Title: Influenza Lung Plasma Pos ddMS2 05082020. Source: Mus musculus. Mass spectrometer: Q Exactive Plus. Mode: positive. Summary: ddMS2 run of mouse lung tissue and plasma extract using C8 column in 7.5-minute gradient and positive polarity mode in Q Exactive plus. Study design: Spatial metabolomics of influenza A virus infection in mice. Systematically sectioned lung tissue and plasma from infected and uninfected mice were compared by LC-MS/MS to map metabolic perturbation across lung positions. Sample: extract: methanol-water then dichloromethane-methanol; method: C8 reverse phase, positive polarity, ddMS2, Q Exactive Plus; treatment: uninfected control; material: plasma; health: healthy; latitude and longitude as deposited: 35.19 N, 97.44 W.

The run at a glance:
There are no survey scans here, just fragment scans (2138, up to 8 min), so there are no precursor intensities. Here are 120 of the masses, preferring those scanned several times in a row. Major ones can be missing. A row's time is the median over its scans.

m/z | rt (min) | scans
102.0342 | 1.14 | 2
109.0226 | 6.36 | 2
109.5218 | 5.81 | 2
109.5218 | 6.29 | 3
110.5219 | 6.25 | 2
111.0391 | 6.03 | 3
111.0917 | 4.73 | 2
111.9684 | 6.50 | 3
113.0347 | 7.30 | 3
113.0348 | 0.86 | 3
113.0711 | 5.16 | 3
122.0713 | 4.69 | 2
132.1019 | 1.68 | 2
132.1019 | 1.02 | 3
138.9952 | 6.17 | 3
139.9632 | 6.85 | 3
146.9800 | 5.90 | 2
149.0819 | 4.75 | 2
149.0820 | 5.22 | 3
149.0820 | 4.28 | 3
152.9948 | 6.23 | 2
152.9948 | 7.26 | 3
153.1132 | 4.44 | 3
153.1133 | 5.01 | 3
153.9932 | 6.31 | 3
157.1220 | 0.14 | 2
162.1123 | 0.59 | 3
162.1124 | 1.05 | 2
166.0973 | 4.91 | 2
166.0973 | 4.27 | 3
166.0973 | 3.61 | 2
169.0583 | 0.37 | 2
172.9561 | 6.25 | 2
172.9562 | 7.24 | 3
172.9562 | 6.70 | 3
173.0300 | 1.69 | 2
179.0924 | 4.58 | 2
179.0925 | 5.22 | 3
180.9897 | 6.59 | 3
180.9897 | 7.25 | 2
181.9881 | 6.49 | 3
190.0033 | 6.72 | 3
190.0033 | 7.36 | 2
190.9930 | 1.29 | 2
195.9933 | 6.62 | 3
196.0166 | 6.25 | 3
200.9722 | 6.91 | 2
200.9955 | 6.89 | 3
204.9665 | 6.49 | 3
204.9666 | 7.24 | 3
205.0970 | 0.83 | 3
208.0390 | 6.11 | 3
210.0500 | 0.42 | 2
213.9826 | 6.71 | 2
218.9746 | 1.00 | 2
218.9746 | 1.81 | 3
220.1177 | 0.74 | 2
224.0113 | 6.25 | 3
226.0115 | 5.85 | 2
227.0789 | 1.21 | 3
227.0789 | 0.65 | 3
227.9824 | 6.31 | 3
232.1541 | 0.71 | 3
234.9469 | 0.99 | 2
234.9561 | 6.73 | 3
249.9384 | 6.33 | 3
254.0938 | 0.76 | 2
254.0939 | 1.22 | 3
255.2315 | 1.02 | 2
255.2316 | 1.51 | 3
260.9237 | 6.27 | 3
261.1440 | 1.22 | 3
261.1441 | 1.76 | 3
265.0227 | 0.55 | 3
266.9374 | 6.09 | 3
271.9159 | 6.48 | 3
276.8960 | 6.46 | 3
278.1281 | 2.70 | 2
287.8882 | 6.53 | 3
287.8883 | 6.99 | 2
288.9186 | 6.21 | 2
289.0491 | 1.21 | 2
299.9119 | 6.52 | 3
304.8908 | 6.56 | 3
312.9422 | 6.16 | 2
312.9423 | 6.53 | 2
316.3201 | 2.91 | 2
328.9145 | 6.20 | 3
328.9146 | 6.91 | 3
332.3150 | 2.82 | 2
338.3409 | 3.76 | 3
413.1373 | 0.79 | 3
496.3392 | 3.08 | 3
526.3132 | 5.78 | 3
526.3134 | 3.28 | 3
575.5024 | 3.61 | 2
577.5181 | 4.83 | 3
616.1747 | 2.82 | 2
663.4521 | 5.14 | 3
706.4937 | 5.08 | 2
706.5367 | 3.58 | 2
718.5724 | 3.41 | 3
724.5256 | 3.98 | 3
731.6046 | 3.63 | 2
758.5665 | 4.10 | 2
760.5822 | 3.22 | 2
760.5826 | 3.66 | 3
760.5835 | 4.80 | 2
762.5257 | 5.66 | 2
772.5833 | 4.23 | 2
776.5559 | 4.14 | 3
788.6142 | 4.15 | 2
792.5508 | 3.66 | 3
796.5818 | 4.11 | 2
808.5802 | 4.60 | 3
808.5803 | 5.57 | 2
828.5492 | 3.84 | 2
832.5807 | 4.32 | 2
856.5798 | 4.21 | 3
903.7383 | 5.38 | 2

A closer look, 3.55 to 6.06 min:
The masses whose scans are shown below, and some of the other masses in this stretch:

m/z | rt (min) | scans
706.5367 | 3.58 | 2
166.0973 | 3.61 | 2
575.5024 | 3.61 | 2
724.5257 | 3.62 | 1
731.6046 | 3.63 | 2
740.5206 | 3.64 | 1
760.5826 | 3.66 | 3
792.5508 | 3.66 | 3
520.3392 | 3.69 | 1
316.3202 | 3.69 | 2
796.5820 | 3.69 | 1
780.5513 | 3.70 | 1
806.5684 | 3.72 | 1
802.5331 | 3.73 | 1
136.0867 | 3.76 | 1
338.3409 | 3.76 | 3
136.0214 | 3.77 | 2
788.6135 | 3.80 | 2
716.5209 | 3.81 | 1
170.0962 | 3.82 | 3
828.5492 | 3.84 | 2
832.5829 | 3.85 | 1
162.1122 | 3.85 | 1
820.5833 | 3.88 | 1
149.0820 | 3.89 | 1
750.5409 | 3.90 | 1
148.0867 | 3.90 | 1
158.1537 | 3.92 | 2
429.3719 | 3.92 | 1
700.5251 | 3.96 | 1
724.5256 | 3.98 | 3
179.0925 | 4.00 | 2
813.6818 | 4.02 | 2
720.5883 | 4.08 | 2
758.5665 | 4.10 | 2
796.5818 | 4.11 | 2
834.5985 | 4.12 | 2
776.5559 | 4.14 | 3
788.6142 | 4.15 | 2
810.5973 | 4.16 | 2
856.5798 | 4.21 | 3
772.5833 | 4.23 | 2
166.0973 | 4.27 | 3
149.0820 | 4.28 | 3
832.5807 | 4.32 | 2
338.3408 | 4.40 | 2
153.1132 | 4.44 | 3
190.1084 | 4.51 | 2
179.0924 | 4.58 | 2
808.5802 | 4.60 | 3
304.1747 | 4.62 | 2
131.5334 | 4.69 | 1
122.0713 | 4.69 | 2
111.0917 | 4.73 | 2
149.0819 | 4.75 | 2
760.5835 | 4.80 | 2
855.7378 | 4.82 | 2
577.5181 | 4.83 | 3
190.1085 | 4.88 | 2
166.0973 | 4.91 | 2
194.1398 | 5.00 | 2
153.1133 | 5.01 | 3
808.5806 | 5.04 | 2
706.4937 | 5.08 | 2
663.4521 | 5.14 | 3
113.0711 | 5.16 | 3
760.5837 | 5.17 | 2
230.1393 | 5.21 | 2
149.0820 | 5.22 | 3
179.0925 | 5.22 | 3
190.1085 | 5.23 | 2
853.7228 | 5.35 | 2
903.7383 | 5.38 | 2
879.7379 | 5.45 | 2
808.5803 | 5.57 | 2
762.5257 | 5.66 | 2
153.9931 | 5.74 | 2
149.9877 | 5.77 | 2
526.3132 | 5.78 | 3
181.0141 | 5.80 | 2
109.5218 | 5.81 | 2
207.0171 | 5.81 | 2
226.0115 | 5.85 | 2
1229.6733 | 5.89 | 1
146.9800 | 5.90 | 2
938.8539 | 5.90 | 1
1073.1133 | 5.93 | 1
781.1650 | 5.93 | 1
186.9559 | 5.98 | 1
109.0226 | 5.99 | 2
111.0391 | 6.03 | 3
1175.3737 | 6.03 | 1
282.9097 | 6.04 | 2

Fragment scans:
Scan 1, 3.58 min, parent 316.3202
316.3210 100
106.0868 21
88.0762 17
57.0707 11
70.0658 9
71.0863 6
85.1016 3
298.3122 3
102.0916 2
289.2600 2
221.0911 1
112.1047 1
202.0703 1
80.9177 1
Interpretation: Composition C19H42NO2+; not identified further.
Peak assignments: 57.0707 C4H9+; 71.0863 C5H11+; 85.1016 C6H13+; 298.3122 C19H40NO+ (loss of H2O); 316.3210 precursor

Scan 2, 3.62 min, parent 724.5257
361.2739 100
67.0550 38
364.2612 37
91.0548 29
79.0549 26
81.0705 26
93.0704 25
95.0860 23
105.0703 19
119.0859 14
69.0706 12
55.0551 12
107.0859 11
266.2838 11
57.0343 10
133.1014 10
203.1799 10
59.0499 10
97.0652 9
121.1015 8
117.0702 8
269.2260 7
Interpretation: [M+H]+ of PE O-36:5, C41H74NO7P.
Peak assignments: 55.0551 C4H7+; 57.0343 C3H5O+; 59.0499 C3H7O+; 67.0550 C5H7+; 69.0706 C5H9+; 79.0549 C6H7+; 81.0705 C6H9+; 91.0548 C7H7+; 93.0704 C7H9+; 95.0860 C7H11+; 97.0652 C6H9O+; 105.0703 C8H9+; 107.0859 C8H11+; 117.0702 C9H9+; 119.0859 C9H11+; 121.1015 C9H13+; 133.1014 C10H13+; 203.1799 C15H23+; 361.2739 C23H37O3+; 364.2612 C18H39NO4P+

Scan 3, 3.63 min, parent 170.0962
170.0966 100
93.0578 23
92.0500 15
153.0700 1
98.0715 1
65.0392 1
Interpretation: Composition C12H12N+; not identified further. Class: Benzene and substituted derivatives.
Peak assignments: 92.0500 C6H6N+ (loss of C6H6); 93.0578 C6H7N+•; 153.0700 C12H9+ (loss of NH3); 170.0966 precursor

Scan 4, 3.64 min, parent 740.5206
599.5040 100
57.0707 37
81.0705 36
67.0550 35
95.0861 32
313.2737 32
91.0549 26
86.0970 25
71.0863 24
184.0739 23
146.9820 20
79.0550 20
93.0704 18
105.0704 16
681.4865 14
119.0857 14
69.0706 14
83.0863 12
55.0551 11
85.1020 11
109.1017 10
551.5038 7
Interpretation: Composition C41H75NO8P+; not identified further. Class: Glycerophospholipids.
Peak assignments: 55.0551 C4H7+; 57.0707 C4H9+; 67.0550 C5H7+; 69.0706 C5H9+; 71.0863 C5H11+; 79.0550 C6H7+; 81.0705 C6H9+; 83.0863 C6H11+; 85.1020 C6H13+; 86.0970 C5H12N+; 91.0549 C7H7+; 93.0704 C7H9+; 95.0861 C7H11+; 105.0704 C8H9+; 109.1017 C8H13+; 119.0857 C9H11+; 184.0739 C5H15NO4P+; 313.2737 C19H37O3+; 551.5038 C35H67O4+; 599.5040 C39H67O4+; 681.4865 C39H70O7P+ (loss of C2H5NO)

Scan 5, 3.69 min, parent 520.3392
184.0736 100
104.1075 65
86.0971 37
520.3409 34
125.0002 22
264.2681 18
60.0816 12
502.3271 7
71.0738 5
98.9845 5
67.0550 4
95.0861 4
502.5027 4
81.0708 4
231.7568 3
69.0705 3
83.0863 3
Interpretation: lysophosphatidylcholine; LPC 18:2; C26H50NO7P; [M+H]+. Double-bond position and branching are not determined.
Peak assignments: 60.0816 C3H10N+; 67.0550 C5H7+; 86.0971 C5H12N+; 95.0861 C7H11+; 98.9845 H4O4P+; 104.1075 C5H14NO+; 125.0002 C2H6O4P+; 184.0736 C5H15NO4P+; 520.3409 precursor

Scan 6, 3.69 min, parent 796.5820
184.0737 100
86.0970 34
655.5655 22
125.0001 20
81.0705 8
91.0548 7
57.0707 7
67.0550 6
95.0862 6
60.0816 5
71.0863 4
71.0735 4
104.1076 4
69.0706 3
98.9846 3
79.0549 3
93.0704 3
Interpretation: Composition C45H83NO8P+; not identified further. Class: Glycerophospholipids.
Peak assignments: 57.0707 C4H9+; 60.0816 C3H10N+; 67.0550 C5H7+; 71.0863 C5H11+; 81.0705 C6H9+; 86.0970 C5H12N+; 91.0548 C7H7+; 95.0862 C7H11+; 125.0001 C2H6O4P+; 184.0737 C5H15NO4P+

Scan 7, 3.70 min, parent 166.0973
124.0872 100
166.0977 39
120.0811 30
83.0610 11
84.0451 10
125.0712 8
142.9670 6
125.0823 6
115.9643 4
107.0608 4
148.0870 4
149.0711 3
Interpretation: Likely formula C8H11N3O ([M+H]+, ion C8H12N3O+).
Peak assignments: 83.0610 C4H7N2+ (loss of C4H5NO); 84.0451 C4H6NO+ (loss of C4H6N2); 124.0872 C6H10N3+ (loss of C2H2O); 125.0712 C6H9N2O+ (loss of C2H3N); 166.0977 precursor

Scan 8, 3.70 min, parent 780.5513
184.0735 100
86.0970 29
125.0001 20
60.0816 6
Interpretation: Level 3: PC 36:5 | C44H78NO8P | [M+H]+.
Peak assignments: 60.0816 C3H10N+; 86.0970 C5H12N+; 125.0001 C2H6O4P+; 184.0735 C5H15NO4P+

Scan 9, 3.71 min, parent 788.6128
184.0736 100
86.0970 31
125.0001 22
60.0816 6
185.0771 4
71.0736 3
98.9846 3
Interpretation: phosphatidylcholine; PC 36:1; C44H86NO8P; [M+H]+. Sum composition; the individual chains are not resolved.
Peak assignments: 60.0816 C3H10N+; 86.0970 C5H12N+; 125.0001 C2H6O4P+; 184.0736 C5H15NO4P+

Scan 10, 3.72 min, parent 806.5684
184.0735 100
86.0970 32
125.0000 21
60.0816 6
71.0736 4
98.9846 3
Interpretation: PC 38:6, C46H80NO8P, [M+H]+; phosphatidylcholine by its class-specific fragments. Sum composition; the individual chains are not resolved.
Peak assignments: 60.0816 C3H10N+; 86.0970 C5H12N+; 125.0000 C2H6O4P+; 184.0735 C5H15NO4P+

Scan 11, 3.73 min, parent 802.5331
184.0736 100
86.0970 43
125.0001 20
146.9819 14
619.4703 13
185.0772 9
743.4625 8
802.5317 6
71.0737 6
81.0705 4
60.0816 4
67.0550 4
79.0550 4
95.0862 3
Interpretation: Appears at about the same time as scan 8, and the two masses fit one molecule, C44H78NO8P, as [M+H]+ there and [M+Na]+ here. That would make the ion C44H78NNaO8P+.
Peak assignments: 81.0705 C6H9+; 86.0970 C5H12N+; 146.9819 C2H5NaO4P+; 743.4625 C41H69NaO8P+ (loss of C3H9N); 802.5317 precursor

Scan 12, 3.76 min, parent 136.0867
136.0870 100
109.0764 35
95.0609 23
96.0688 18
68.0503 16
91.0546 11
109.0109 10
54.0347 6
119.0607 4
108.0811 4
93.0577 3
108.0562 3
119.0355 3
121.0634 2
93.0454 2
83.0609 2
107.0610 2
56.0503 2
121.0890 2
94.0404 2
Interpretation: Composition C7H10N3+; not identified further.
Peak assignments: 54.0347 C3H4N+ (loss of C4H6N2); 56.0503 C3H6N+ (loss of C4H4N2); 68.0503 C4H6N+ (loss of C3H4N2); 83.0609 C4H7N2+ (loss of C3H3N); 93.0454 C5H5N2+ (loss of C2H5N); 94.0404 C4H4N3+ (loss of C3H6); 95.0609 C5H7N2+ (loss of C2H3N); 107.0610 C6H7N2+ (loss of CH3N); 108.0562 C5H6N3+ (loss of C2H4); 109.0764 C6H9N2+ (loss of HCN); 119.0607 C7H7N2+ (loss of NH3); 136.0870 precursor

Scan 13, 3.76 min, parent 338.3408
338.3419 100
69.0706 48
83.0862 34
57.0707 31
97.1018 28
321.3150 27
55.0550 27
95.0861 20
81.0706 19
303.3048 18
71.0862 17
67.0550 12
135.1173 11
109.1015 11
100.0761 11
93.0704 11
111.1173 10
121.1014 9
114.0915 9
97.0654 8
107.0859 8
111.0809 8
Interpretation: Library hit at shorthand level: FA 22:1 amide | C22H43NO | [M+H]+. Compound class: fatty acid amide.
Peak assignments: 55.0550 C4H7+; 57.0707 C4H9+; 67.0550 C5H7+; 69.0706 C5H9+; 71.0862 C5H11+; 81.0706 C6H9+; 83.0862 C6H11+; 93.0704 C7H9+; 95.0861 C7H11+; 97.0654 C6H9O+; 97.1018 C7H13+; 100.0761 C5H10NO+; 107.0859 C8H11+; 109.1015 C8H13+; 111.0809 C7H11O+; 111.1173 C8H15+; 114.0915 C6H12NO+; 121.1014 C9H13+; 135.1173 C10H15+; 303.3048 C22H39+ (loss of H2O + NH3); 321.3150 C22H41O+ (loss of NH3); 338.3419 precursor

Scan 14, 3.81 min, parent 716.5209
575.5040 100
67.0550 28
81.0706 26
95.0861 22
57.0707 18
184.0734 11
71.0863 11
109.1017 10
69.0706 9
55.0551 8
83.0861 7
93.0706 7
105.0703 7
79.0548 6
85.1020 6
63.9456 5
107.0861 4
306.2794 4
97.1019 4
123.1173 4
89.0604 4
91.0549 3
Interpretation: Composition C39H75NO8P+; not identified further. Class: Glycerophospholipids.
Peak assignments: 55.0551 C4H7+; 57.0707 C4H9+; 67.0550 C5H7+; 69.0706 C5H9+; 71.0863 C5H11+; 79.0548 C6H7+; 81.0706 C6H9+; 83.0861 C6H11+; 85.1020 C6H13+; 93.0706 C7H9+; 95.0861 C7H11+; 97.1019 C7H13+; 105.0703 C8H9+; 107.0861 C8H11+; 109.1017 C8H13+; 184.0734 C5H15NO4P+; 306.2794 C20H36NO+; 575.5040 C37H67O4+

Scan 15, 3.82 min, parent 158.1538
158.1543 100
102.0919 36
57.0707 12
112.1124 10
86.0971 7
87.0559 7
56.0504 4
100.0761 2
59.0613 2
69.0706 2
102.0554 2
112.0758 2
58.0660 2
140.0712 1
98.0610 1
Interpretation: Likely formula C9H19NO ([M+H]+, ion C9H20NO+).
Peak assignments: 56.0504 C3H6N+; 57.0707 C4H9+; 58.0660 C3H8N+; 69.0706 C5H9+ (loss of C4H11NO); 86.0971 C5H12N+ (loss of C4H8O); 100.0761 C5H10NO+ (loss of C4H10); 102.0919 C5H12NO+ (loss of C4H8); 112.1124 C7H14N+ (loss of C2H6O); 158.1543 precursor

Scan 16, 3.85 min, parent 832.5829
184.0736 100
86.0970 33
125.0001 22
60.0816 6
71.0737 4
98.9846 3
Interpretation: Fragments are those of a phosphatidylcholine. Mass fits PC 40:7, C48H82NO8P, as [M+H]+. Sum composition; the individual chains are not resolved.
Peak assignments: 60.0816 C3H10N+; 86.0970 C5H12N+; 125.0001 C2H6O4P+; 184.0736 C5H15NO4P+

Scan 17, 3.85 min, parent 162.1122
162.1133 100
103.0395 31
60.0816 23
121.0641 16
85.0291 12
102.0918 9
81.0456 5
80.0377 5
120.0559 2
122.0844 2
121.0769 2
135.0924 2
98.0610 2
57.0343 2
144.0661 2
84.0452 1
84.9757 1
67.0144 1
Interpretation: Composition C7H16NO3+; not identified further.
Peak assignments: 57.0343 C3H5O+; 60.0816 C3H10N+; 84.0452 C4H6NO+; 85.0291 C4H5O2+; 98.0610 C5H8NO+; 102.0918 C5H12NO+ (loss of C2H4O2); 103.0395 C4H7O3+ (loss of C3H9N); 162.1133 precursor

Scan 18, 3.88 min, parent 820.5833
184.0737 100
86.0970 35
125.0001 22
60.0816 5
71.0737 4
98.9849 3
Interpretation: Composition C47H83NO8P+; not identified further. Class: Glycerophospholipids.
Peak assignments: 60.0816 C3H10N+; 86.0970 C5H12N+; 125.0001 C2H6O4P+; 184.0737 C5H15NO4P+

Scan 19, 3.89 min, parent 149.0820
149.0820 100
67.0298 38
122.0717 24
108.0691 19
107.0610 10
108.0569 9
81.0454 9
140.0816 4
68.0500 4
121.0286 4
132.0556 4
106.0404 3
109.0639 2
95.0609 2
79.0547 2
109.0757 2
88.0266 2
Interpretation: Composition C7H9N4+; not identified further.
Peak assignments: 67.0298 C3H3N2+ (loss of C4H6N2); 68.0500 C4H6N+ (loss of C3H3N3); 81.0454 C4H5N2+ (loss of C3H4N2); 95.0609 C5H7N2+ (loss of C2H2N2); 106.0404 C5H4N3+ (loss of C2H5N); 107.0610 C6H7N2+ (loss of CH2N2); 108.0569 C5H6N3+ (loss of C2H3N); 108.0691 C6H8N2+•; 109.0757 C6H9N2+ (loss of CN2); 122.0717 C6H8N3+ (loss of HCN); 132.0556 C7H6N3+ (loss of NH3); 149.0820 precursor

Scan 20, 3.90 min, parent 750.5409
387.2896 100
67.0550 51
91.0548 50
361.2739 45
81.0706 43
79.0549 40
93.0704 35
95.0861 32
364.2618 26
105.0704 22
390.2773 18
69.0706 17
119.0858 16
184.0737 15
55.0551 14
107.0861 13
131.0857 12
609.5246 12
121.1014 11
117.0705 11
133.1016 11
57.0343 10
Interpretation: Composition C43H77NO7P+; not identified further. Class: Glycerophospholipids.
Peak assignments: 55.0551 C4H7+; 57.0343 C3H5O+; 67.0550 C5H7+; 69.0706 C5H9+; 79.0549 C6H7+; 81.0706 C6H9+; 91.0548 C7H7+; 93.0704 C7H9+; 95.0861 C7H11+; 105.0704 C8H9+; 107.0861 C8H11+; 117.0705 C9H9+; 119.0858 C9H11+; 121.1014 C9H13+; 131.0857 C10H11+; 133.1016 C10H13+; 184.0737 C5H15NO4P+; 361.2739 C23H37O3+; 364.2618 C18H39NO4P+; 387.2896 C25H39O3+; 390.2773 C20H41NO4P+

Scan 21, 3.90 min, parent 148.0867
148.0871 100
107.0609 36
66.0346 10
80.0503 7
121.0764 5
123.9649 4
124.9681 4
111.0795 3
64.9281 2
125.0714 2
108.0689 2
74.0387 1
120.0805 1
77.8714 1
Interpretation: Composition C8H10N3+; not identified further.
Peak assignments: 66.0346 C4H4N+ (loss of C4H6N2); 80.0503 C5H6N+ (loss of C3H4N2); 107.0609 C6H7N2+ (loss of C2H3N); 121.0764 C7H9N2+ (loss of HCN); 148.0871 precursor

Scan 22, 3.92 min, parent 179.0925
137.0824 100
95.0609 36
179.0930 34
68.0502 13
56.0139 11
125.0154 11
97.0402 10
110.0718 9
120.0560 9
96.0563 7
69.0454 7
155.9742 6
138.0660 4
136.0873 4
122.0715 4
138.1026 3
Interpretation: Composition C8H11N4O+; not identified further. Class: Azoles.
Peak assignments: 56.0139 C2H2NO+; 68.0502 C4H6N+; 69.0454 C3H5N2+; 95.0609 C5H7N2+ (loss of C3H4N2O); 96.0563 C4H6N3+ (loss of C4H5NO); 97.0402 C4H5N2O+ (loss of C4H6N2); 110.0718 C5H8N3+ (loss of C3H3NO); 120.0560 C6H6N3+ (loss of C2H5NO); 136.0873 C7H10N3+ (loss of HNCO); 137.0824 C6H9N4+ (loss of C2H2O); 138.0660 C6H8N3O+ (loss of C2H3N); 179.0930 precursor

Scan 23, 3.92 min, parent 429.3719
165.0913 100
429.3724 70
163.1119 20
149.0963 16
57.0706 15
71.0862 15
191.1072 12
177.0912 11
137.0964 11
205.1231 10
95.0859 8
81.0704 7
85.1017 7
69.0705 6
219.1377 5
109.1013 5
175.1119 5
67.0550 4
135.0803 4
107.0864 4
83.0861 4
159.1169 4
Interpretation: Composition C29H49O2+; not identified further. Class: Prenol lipids.
Peak assignments: 57.0706 C4H9+; 67.0550 C5H7+; 69.0705 C5H9+; 71.0862 C5H11+; 81.0704 C6H9+; 85.1017 C6H13+; 95.0859 C7H11+; 107.0864 C8H11+; 109.1013 C8H13+; 135.0803 C9H11O+; 137.0964 C9H13O+; 149.0963 C10H13O+; 163.1119 C11H15O+; 165.0913 C10H13O2+; 175.1119 C12H15O+; 177.0912 C11H13O2+; 191.1072 C12H15O2+; 205.1231 C13H17O2+; 429.3724 precursor
Possible structures (probability): Cc1c(C)c2c(c(C)c1O)C=CC(C)(CCCC(C)CCCC(C)CCCC(C)C)O2 as [M+H]+: 0.12; Tocopherylquinone, CC1=C(C)C(=O)C(CCC(C)(O)CCCC(C)CCCC(C)CCCC(C)C)=C(C)C1=O as [M+H-H2O]+: 0.09; Cc1c(C)c2c(c(C)c1O)CCC(C)(CCCC(C)CCCC(C)CCCC(C)(C)O)O2 as [M+H-H2O]+: 0.04; 13-hydroxy-alpha-tocopherol, Cc1c(C)c2c(c(C)c1O)CCC(C)(CCCC(C)CCCC(C)CCCC(C)CO)O2 as [M+H-H2O]+: 0.03; not listed: 0.72

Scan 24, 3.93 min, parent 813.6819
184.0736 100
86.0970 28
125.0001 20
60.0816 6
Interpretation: Level 3: SM 42:2;O2 | C47H93N2O6P | [M+H]+.
Peak assignments: 60.0816 C3H10N+; 86.0970 C5H12N+; 125.0001 C2H6O4P+; 184.0736 C5H15NO4P+

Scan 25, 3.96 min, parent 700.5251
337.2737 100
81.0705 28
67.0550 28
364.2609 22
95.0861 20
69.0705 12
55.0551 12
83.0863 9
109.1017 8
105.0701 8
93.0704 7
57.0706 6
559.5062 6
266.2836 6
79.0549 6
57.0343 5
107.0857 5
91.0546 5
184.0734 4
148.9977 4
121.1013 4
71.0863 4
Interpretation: Composition C39H75NO7P+; not identified further. Class: Glycerophospholipids.
Peak assignments: 55.0551 C4H7+; 57.0343 C3H5O+; 57.0706 C4H9+; 67.0550 C5H7+; 69.0705 C5H9+; 79.0549 C6H7+; 81.0705 C6H9+; 83.0863 C6H11+; 91.0546 C7H7+; 93.0704 C7H9+; 95.0861 C7H11+; 105.0701 C8H9+; 107.0857 C8H11+; 109.1017 C8H13+; 184.0734 C5H15NO4P+; 337.2737 C21H37O3+; 364.2609 C22H36O4+•

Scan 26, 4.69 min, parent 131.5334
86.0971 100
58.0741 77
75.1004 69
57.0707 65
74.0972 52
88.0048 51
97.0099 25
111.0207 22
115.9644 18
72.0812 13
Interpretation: Not annotated.

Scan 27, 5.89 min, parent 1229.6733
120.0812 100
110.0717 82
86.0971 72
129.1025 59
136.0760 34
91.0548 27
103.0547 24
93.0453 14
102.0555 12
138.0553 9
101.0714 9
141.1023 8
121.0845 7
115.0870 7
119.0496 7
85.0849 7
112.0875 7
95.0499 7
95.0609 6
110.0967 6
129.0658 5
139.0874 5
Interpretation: Low-mass fragments fit 139.0874 C7H11N2O+, 129.0658 C5H9N2O2+, 120.0812 C8H10N+, 115.0870 C5H11N2O+, 112.0875 C5H10N3+, 110.0967 C7H12N+, 110.0717 C5H8N3+, 103.0547 C8H7+, 102.0555 C4H8NO2+, 101.0714 C4H9N2O+, 95.0609 C5H7N2+, 95.0499 C6H7O+, 93.0453 C5H5N2+, 91.0548 C7H7+, 86.0971 C5H12N+.

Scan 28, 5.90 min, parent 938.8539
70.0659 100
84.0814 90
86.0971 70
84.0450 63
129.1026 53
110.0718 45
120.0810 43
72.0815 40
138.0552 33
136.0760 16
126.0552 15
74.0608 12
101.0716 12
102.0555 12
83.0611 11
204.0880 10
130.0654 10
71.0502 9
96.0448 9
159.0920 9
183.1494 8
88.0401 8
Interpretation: Low-mass fragments fit 159.0920 C10H11N2+, 130.0654 C9H8N+, 120.0810 C8H10N+, 110.0718 C5H8N3+, 102.0555 C4H8NO2+, 101.0716 C4H9N2O+, 96.0448 C5H6NO+, 88.0401 C3H6NO2+, 86.0971 C5H12N+, 84.0814 C5H10N+, 84.0450 C4H6NO+, 83.0611 C4H7N2+, 74.0608 C3H8NO+, 72.0815 C4H10N+, 71.0502 C4H7O+, 70.0659 C4H8N+.

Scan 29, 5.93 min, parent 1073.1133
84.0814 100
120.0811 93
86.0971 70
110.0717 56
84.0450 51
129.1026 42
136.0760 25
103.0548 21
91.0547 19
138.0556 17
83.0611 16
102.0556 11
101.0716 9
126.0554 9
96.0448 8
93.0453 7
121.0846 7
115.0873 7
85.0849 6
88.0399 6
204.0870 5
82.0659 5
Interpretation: Low-mass fragments fit 138.0556 C7H8NO2+, 126.0554 C6H8NO2+, 120.0811 C8H10N+, 115.0873 C5H11N2O+, 110.0717 C5H8N3+, 103.0548 C8H7+, 102.0556 C4H8NO2+, 101.0716 C4H9N2O+, 96.0448 C5H6NO+, 93.0453 C5H5N2+, 91.0547 C7H7+, 88.0399 C3H6NO2+, 86.0971 C5H12N+, 84.0814 C5H10N+, 84.0450 C4H6NO+, 83.0611 C4H7N2+.

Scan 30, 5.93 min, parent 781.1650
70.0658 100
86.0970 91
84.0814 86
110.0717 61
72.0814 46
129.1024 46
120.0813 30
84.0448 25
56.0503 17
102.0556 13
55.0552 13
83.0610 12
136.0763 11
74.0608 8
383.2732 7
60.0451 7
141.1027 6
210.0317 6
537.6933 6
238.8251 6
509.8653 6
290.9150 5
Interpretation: Low-mass fragments fit 141.1027 C7H13N2O+, 136.0763 C8H10NO+, 120.0813 C8H10N+, 110.0717 C5H8N3+, 102.0556 C4H8NO2+, 86.0970 C5H12N+, 84.0814 C5H10N+, 84.0448 C4H6NO+, 83.0610 C4H7N2+, 74.0608 C3H8NO+, 72.0814 C4H10N+, 70.0658 C4H8N+, 60.0451 C2H6NO+, 56.0503 C3H6N+, 55.0552 C4H7+.

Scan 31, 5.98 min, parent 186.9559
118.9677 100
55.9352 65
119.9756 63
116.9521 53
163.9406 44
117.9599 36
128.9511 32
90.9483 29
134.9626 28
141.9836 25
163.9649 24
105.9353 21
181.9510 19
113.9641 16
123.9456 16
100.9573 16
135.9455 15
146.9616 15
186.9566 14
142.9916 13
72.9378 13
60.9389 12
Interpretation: Reads as inorganic or metal-containing ion.

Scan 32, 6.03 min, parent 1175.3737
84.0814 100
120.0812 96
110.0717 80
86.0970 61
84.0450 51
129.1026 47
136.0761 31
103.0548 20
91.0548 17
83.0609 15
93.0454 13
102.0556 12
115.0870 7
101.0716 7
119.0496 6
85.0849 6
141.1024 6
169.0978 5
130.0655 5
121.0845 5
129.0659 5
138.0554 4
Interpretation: Low-mass fragments fit 169.0978 C8H13N2O2+, 130.0655 C9H8N+, 120.0812 C8H10N+, 115.0870 C5H11N2O+, 110.0717 C5H8N3+, 103.0548 C8H7+, 102.0556 C4H8NO2+, 101.0716 C4H9N2O+, 93.0454 C5H5N2+, 91.0548 C7H7+, 86.0970 C5H12N+, 84.0814 C5H10N+, 84.0450 C4H6NO+, 83.0609 C4H7N2+.

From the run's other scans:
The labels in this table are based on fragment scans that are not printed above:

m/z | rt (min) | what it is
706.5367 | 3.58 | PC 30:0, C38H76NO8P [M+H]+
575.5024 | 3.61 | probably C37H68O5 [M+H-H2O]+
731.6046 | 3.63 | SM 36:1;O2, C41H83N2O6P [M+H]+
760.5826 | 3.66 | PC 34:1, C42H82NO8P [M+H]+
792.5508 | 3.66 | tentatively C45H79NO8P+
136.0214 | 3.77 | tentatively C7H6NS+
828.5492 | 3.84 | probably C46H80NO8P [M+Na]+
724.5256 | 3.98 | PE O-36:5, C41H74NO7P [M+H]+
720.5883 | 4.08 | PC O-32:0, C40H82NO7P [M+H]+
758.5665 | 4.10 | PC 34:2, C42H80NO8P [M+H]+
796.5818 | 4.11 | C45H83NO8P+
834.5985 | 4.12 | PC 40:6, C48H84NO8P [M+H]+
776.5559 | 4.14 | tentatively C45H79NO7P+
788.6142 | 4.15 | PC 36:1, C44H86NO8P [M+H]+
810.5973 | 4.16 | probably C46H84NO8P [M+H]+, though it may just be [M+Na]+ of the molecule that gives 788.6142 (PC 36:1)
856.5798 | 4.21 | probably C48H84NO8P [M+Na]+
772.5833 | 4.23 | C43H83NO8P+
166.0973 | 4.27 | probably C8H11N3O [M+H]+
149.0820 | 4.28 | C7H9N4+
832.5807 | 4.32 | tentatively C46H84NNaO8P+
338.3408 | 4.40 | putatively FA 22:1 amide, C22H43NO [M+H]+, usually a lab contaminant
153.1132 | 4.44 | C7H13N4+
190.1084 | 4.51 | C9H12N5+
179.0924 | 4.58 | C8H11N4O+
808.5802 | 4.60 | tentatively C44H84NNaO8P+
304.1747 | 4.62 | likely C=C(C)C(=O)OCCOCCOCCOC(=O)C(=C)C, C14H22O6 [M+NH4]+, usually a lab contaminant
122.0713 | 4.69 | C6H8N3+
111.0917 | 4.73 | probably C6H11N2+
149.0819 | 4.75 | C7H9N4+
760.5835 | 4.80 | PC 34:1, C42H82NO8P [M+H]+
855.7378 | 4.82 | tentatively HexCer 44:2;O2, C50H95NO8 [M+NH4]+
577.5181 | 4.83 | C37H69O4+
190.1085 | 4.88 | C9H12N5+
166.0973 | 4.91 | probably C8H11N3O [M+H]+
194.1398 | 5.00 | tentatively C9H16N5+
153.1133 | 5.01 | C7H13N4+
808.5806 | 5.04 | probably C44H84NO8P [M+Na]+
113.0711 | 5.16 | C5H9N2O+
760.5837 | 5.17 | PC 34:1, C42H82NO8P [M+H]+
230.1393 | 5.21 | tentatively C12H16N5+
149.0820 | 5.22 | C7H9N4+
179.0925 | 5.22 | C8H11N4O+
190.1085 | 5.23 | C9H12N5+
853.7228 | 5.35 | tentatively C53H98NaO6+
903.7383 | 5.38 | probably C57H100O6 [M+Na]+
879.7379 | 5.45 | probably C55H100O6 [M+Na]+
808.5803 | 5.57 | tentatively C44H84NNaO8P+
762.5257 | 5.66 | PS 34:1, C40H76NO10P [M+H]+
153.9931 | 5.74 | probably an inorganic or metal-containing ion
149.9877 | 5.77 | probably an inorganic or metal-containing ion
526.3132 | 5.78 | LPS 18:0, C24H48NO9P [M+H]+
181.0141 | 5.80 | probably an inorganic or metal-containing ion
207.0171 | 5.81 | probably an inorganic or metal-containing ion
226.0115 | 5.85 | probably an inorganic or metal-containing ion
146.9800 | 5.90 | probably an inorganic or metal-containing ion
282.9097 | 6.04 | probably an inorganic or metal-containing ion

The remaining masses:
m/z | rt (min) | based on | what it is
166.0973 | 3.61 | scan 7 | probably C8H11N3O [M+H]+
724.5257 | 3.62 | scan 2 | PE O-36:5, C41H74NO7P [M+H]+
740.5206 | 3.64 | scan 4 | C41H75NO8P+
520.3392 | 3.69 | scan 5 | LPC 18:2, C26H50NO7P [M+H]+
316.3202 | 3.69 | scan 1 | C19H42NO2+
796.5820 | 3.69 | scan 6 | C45H83NO8P+
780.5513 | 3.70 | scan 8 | PC 36:5, C44H78NO8P [M+H]+
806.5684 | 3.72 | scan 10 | PC 38:6, C46H80NO8P [M+H]+
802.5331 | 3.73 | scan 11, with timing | probably [M+Na]+ of the molecule that gives 780.5513 (PC 36:5)
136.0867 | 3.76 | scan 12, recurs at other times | C7H10N3+ (perhaps background, or a peak's tail)
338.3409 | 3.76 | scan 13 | putatively FA 22:1 amide, C22H43NO [M+H]+, usually a lab contaminant
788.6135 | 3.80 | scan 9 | PC 36:1, C44H86NO8P [M+H]+
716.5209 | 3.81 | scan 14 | C39H75NO8P+
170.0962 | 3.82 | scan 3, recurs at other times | C12H12N+ (perhaps background, or a peak's tail)
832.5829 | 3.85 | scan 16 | PC 40:7, C48H82NO8P [M+H]+
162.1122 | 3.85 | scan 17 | C7H16NO3+
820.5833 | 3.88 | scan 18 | C47H83NO8P+
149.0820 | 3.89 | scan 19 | C7H9N4+
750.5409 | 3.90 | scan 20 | C43H77NO7P+
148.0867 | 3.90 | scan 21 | C8H10N3+
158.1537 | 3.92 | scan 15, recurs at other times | probably C9H19NO [M+H]+ (perhaps background, or a peak's tail)
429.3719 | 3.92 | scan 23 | C29H49O2+
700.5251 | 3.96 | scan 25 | C39H75NO7P+
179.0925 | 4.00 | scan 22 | C8H11N4O+
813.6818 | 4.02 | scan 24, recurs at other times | SM 42:2;O2, C47H93N2O6P [M+H]+ (perhaps background, or a peak's tail)
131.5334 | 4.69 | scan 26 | unassigned
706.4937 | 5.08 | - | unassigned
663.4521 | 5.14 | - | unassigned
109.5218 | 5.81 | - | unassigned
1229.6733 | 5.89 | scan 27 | unassigned
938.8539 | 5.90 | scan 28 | unassigned
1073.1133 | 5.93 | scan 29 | unassigned
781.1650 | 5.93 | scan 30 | unassigned
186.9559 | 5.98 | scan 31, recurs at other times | probably an inorganic or metal-containing ion (perhaps background, or a peak's tail)
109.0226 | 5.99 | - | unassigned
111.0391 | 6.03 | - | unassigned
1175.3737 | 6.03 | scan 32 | unassigned

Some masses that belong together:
- At 3.70 min, 2 masses probably come from one molecule, PC 36:5 (C44H78NO8P): 780.5513 [M+H]+ and 802.5331 [M+Na]+.